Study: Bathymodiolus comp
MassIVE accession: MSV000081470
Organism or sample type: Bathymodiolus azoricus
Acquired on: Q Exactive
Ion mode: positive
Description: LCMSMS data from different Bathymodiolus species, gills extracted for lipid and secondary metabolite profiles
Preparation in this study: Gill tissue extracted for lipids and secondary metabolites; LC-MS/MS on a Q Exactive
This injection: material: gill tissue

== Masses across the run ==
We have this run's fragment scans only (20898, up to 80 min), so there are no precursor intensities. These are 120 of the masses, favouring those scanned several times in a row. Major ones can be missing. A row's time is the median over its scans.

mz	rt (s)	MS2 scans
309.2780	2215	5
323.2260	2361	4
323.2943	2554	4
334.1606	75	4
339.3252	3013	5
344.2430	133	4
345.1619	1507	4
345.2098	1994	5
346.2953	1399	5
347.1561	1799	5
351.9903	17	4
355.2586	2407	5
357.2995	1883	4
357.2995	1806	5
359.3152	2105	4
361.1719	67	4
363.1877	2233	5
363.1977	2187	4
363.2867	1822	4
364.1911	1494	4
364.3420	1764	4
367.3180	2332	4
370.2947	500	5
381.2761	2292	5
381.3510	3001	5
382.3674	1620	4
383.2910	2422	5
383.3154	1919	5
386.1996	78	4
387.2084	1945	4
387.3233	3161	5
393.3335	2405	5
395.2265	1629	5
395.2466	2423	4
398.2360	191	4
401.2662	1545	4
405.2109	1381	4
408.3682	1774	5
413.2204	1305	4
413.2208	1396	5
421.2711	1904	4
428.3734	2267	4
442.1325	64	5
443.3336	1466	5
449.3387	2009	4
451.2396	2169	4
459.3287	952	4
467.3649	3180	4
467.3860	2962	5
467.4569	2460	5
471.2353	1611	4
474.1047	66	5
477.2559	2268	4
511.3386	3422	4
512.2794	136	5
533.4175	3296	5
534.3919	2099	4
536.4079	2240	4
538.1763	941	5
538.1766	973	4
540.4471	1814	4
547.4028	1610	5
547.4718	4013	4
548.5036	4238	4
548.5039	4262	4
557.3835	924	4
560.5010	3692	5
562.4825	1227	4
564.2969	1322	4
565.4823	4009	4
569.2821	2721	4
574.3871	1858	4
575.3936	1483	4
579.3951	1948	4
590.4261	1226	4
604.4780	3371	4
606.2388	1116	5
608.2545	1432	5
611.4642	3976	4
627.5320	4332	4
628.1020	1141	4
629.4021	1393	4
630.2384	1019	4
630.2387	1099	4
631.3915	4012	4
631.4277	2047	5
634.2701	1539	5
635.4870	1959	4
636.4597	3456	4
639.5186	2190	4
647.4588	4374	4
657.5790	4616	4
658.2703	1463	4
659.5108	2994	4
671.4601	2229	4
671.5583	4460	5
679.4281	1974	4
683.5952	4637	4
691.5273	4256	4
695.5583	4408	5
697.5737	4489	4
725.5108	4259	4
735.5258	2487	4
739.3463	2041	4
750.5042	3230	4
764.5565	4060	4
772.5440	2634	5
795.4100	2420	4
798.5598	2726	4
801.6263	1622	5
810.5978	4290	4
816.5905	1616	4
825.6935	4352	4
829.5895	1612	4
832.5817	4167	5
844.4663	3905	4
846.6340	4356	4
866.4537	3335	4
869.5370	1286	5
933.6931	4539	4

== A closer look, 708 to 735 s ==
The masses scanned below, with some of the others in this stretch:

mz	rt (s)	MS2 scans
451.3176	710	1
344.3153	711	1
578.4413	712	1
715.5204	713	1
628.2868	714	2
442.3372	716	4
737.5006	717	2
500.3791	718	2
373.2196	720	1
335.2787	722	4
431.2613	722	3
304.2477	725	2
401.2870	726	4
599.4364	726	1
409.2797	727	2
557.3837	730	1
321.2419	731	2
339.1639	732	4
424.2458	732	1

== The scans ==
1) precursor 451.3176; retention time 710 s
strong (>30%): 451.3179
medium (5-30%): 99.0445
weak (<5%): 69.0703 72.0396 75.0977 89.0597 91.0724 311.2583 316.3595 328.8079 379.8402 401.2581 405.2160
Small ions: 99.0445 C5H7O2+, 89.0597 C4H9O2+, 69.0703 C5H9+. Often a marker: 89.0597 (polyethylene glycol unit); isomers are possible. No formula scored well. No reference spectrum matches.

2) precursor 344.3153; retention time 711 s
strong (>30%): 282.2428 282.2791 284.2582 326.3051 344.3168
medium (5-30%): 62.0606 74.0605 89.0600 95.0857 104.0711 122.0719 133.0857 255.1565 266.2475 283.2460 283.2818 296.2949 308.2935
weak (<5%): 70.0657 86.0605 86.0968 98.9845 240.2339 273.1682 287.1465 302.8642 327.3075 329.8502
Likely formula C20H41NO3 ([M+H]+, ion C20H42NO3+). (p = 0.92).
Peak assignments: m/z 344.3168 C20H42NO3+ (precursor) | m/z 326.3051 C20H40NO2+ (H2O lost) | m/z 296.2949 C19H38NO+ (CH4O2 lost) | m/z 284.2582 C17H34NO2+ (C3H8O lost) | m/z 282.2791 C18H36NO+ (C2H6O2 lost) | m/z 282.2428 C17H32NO2+ | m/z 266.2475 C17H32NO+ | m/z 104.0711 C4H10NO2+ | m/z 95.0857 C7H11+ | m/z 74.0605 C3H8NO+ | m/z 62.0606 C2H8NO+

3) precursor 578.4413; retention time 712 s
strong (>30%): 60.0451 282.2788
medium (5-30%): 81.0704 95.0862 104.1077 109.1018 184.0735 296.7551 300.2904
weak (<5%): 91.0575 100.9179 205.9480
Tentative formulas, best first: C34H60NO6+, score 0.90. Assuming C34H60NO6+: assigned ions: 300.2904 C18H38NO2+, 282.2788 C18H36NO+, 109.1018 C8H13+, 95.0862 C7H11+, 81.0704 C6H9+. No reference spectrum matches.

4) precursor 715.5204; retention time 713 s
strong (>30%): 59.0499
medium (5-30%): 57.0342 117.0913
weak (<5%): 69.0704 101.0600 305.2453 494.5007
[M+H]+ of C36H74O13, probably PPG (12), CC(O)COC(C)COC(C)COC(C)COC(C)COC(C)COC(C)COC(C)COC(C)COC(C)COC(C)COC(C)CO. (p = 0.89).
Peak assignments: m/z 117.0913 C6H13O2+ | m/z 101.0600 C5H9O2+ | m/z 59.0499 C3H7O+ | m/z 57.0342 C3H5O+
Structure candidates for C36H74O13 [M+H]+, most likely first: PPG (12), CC(O)COC(C)COC(C)COC(C)COC(C)COC(C)COC(C)COC(C)COC(C)COC(C)COC(C)COC(C)CO (0.89) | not listed (0.11)

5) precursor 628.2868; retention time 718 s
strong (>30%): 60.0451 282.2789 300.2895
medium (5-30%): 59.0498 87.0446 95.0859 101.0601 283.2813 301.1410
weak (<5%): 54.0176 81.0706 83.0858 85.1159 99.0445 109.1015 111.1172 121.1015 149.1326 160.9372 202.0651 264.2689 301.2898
Small ions: 101.0601 C5H9O2+, 95.0859 C7H11+, 87.0446 C4H7O2+, 60.0451 C2H6NO+, 59.0498 C3H7O+. No formula scored well. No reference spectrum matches.

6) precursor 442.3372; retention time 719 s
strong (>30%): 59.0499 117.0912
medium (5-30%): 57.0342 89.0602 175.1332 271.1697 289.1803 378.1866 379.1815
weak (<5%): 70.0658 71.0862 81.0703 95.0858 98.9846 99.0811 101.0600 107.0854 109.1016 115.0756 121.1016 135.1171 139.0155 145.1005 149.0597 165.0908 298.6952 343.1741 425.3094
Likely PPG (7), CC(O)COC(C)COC(C)COC(C)COC(C)COC(C)COC(C)CO or a close isomer (C21H44O8, [M+NH4]+). (p = 0.89). Likely class: Organooxygen compounds.
Peak assignments: m/z 175.1332 C9H19O3+ | m/z 117.0912 C6H13O2+ | m/z 89.0602 C4H9O2+ | m/z 59.0499 C3H7O+ | m/z 57.0342 C3H5O+
Structure candidates for C21H44O8 [M+NH4]+, most likely first: PPG (7), CC(O)COC(C)COC(C)COC(C)COC(C)COC(C)COC(C)CO (0.33) | CC(O)COCC(C)OCC(C)OCC(C)OCC(C)OCC(C)OCC(C)O (0.06) | not listed (0.61)

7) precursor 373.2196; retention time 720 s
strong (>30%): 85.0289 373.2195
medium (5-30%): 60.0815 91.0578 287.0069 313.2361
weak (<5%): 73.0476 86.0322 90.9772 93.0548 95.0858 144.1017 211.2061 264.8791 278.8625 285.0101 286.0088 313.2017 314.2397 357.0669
Small ions: 85.0289 C4H5O2+, 60.0815 C3H10N+. Often a marker: 85.0289 (the acylcarnitine marker); isomers are possible. No formula scored well. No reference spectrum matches.

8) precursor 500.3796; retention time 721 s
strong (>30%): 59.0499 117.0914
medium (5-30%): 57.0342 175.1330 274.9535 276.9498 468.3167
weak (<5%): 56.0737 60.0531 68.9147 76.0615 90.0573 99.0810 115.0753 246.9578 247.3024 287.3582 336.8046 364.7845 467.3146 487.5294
Tentatively PPG (8), CC(O)COC(C)COC(C)COC(C)COC(C)COC(C)COC(C)COC(C)CO (C24H50O9, [M+NH4]+). This scan alone may not settle the call. (p = 0.68).
Peak assignments: m/z 175.1330 C9H19O3+ | m/z 117.0914 C6H13O2+ | m/z 59.0499 C3H7O+ | m/z 57.0342 C3H5O+
Structure candidates for C24H50O9 [M+NH4]+, most likely first: PPG (8), CC(O)COC(C)COC(C)COC(C)COC(C)COC(C)COC(C)COC(C)CO (0.68) | CC(O)COC(C)COC(C)COC(C)COCC(C)OCC(C)OCC(C)OCC(C)O (0.09) | not listed (0.23)

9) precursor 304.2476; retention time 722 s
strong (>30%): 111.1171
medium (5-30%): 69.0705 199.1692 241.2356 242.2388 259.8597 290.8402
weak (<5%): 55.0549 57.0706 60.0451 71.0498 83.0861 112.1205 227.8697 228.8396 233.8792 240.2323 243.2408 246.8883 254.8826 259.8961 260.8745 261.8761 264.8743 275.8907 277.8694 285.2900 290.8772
Tentatively 2,2,4-Trimethyl-1,3-pentadienol diisobutyrate, CC(C)C(=O)OCC(C)(C)C(OC(=O)C(C)C)C(C)C (C16H30O4, [M+NH4]+). (p = 0.69).
Peak assignments: m/z 199.1692 C12H23O2+ | m/z 111.1171 C8H15+ | m/z 69.0705 C5H9+
Structure candidates for C16H30O4 [M+NH4]+, most likely first: 2,2,4-Trimethyl-1,3-pentadienol diisobutyrate, CC(C)C(=O)OCC(C)(C)C(OC(=O)C(C)C)C(C)C (0.69) | (3-butanoyloxy-2,2,4-trimethylpentyl) butanoate, CCCC(=O)OCC(C)(C)C(OC(=O)CCC)C(C)C (0.05) | not listed (0.26)

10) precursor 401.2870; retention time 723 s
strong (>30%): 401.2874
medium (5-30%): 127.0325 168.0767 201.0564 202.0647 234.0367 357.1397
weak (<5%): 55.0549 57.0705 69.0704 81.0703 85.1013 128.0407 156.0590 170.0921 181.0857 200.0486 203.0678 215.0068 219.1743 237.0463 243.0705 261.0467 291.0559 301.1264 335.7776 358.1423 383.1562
Small ions: 168.0767 C7H10N3O2+, 69.0704 C5H9+. No formula scored well. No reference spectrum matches.

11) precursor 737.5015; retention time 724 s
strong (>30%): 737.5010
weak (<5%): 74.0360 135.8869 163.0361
[M+Na]+ of C36H74O13, probably PPG (12), CC(O)COC(C)COC(C)COC(C)COC(C)COC(C)COC(C)COC(C)COC(C)COC(C)COC(C)COC(C)CO. (p = 0.84) Likely class: Organooxygen compounds. Another ion of the same compound would help confirm this.

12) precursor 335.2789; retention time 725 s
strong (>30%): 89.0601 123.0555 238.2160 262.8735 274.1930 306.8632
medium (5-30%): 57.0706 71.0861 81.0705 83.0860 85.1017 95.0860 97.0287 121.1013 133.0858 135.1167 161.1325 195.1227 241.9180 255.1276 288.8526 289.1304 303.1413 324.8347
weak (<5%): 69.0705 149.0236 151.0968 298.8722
Tentative composition C18H39O5+. Much of the strong signal is not assigned to this ion.

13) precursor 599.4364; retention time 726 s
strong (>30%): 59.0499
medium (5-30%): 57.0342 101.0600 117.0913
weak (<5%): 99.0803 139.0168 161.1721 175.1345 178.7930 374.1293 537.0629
[M+H]+ of C30H62O11; a weak lead is CC(O)COC(C)COC(C)COC(C)COC(C)COCC(C)OCC(C)OCC(C)OCC(C)OCC(C)O or something close to it. (p = 0.52).
Peak assignments: m/z 117.0913 C6H13O2+ | m/z 101.0600 C5H9O2+ | m/z 59.0499 C3H7O+ | m/z 57.0342 C3H5O+

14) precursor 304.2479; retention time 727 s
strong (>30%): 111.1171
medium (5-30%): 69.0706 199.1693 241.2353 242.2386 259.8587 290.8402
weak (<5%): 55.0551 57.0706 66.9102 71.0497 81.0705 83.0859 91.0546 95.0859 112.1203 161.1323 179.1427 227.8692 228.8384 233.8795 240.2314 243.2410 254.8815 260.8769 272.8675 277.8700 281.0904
Tentatively 2,2,4-Trimethyl-1,3-pentadienol diisobutyrate, CC(C)C(=O)OCC(C)(C)C(OC(=O)C(C)C)C(C)C (C16H30O4, [M+NH4]+). (p = 0.69).
Peak assignments: m/z 199.1693 C12H23O2+ | m/z 111.1171 C8H15+ | m/z 69.0706 C5H9+
Structure candidates for C16H30O4 [M+NH4]+, most likely first: 2,2,4-Trimethyl-1,3-pentadienol diisobutyrate, CC(C)C(=O)OCC(C)(C)C(OC(=O)C(C)C)C(C)C (0.69) | (3-butanoyloxy-2,2,4-trimethylpentyl) butanoate, CCCC(=O)OCC(C)(C)C(OC(=O)CCC)C(C)C (0.05) | not listed (0.26)

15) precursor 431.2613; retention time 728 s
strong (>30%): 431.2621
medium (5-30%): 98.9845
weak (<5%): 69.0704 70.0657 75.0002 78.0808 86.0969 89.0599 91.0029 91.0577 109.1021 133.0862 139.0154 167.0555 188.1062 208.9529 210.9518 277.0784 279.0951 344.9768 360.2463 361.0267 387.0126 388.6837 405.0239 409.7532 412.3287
Tentative composition C20H40NaO8+. Another ion of the same compound would help confirm this. (p = 0.86)

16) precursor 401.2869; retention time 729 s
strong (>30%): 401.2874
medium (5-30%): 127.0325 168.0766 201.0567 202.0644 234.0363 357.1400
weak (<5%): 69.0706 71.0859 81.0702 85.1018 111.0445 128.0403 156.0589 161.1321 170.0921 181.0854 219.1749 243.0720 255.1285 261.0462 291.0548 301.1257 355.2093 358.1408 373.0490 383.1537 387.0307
Small ions: 170.0921 C7H12N3O2+, 168.0766 C7H10N3O2+. No formula scored well. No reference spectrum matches.

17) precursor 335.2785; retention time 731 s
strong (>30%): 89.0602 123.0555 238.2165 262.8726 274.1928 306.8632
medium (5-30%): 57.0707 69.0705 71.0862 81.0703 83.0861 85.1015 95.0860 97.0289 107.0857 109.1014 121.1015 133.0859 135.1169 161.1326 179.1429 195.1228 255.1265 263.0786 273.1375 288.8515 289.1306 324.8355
Tentative composition C18H39O5+. Much of the strong signal is not assigned to this ion.

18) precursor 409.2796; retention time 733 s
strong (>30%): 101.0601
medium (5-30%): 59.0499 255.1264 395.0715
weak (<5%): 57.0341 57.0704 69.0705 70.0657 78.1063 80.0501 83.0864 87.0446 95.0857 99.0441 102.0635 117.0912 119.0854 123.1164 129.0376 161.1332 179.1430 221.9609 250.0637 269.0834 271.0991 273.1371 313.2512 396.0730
Ion formula C20H41O8+; adduct and structure open. (p = 0.92).
Peak assignments: m/z 101.0601 C5H9O2+ | m/z 59.0499 C3H7O+
Structure candidates for C20H40O8 [M+H]+, most likely first: CC(=O)OCC(C)OCC(C)OCC(C)OCC(C)OCC(C)OCC(C)O (in silico) (0.11) | CC(=O)OC(C)COC(C)COC(C)COC(C)COC(C)COC(C)CO (in silico) (0.08) | not listed (0.81)

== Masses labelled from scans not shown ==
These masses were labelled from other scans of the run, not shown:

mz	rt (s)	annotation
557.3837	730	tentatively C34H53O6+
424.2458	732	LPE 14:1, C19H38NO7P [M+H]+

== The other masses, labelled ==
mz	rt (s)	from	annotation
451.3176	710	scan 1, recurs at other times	unknown (perhaps background, or a peak's tail)
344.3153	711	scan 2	probably C20H41NO3 [M+H]+
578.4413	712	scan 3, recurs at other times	unknown (perhaps background, or a peak's tail)
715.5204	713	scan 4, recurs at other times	likely PPG (12), C36H74O13 [M+H]+, usually a lab contaminant (perhaps background, or a peak's tail)
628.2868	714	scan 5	unknown
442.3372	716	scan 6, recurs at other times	likely PPG (7) or an isomer, C21H44O8 [M+NH4]+, usually a lab contaminant (perhaps background, or a peak's tail)
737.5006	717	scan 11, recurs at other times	likely PPG (12), C36H74O13 [M+Na]+, usually a lab contaminant (perhaps background, or a peak's tail)
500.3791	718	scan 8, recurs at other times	tentatively PPG (8), C24H50O9 [M+NH4]+, usually a lab contaminant (perhaps background, or a peak's tail)
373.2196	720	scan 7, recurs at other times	unknown (perhaps background, or a peak's tail)
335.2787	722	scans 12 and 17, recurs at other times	tentatively C18H39O5+ (the spectrum may be mixed) (perhaps background, or a peak's tail)
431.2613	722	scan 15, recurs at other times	tentatively C20H40NaO8+ (perhaps background, or a peak's tail)
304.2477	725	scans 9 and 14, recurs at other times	tentatively 2,2,4-Trimethyl-1,3-pentadienol diisobutyrate, C16H30O4 [M+NH4]+, usually a lab contaminant (perhaps background, or a peak's tail)
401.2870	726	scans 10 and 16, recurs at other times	unknown (perhaps background, or a peak's tail)
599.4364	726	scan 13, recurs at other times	tentatively CC(O)COC(C)COC(C)COC(C)COC(C)COCC(C)OCC(C)OCC(C)OCC(C)OCC(C)O or an isomer, C30H62O11 [M+H]+, usually a lab contaminant (perhaps background, or a peak's tail)
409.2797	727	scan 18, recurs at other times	C20H41O8+ (perhaps background, or a peak's tail)
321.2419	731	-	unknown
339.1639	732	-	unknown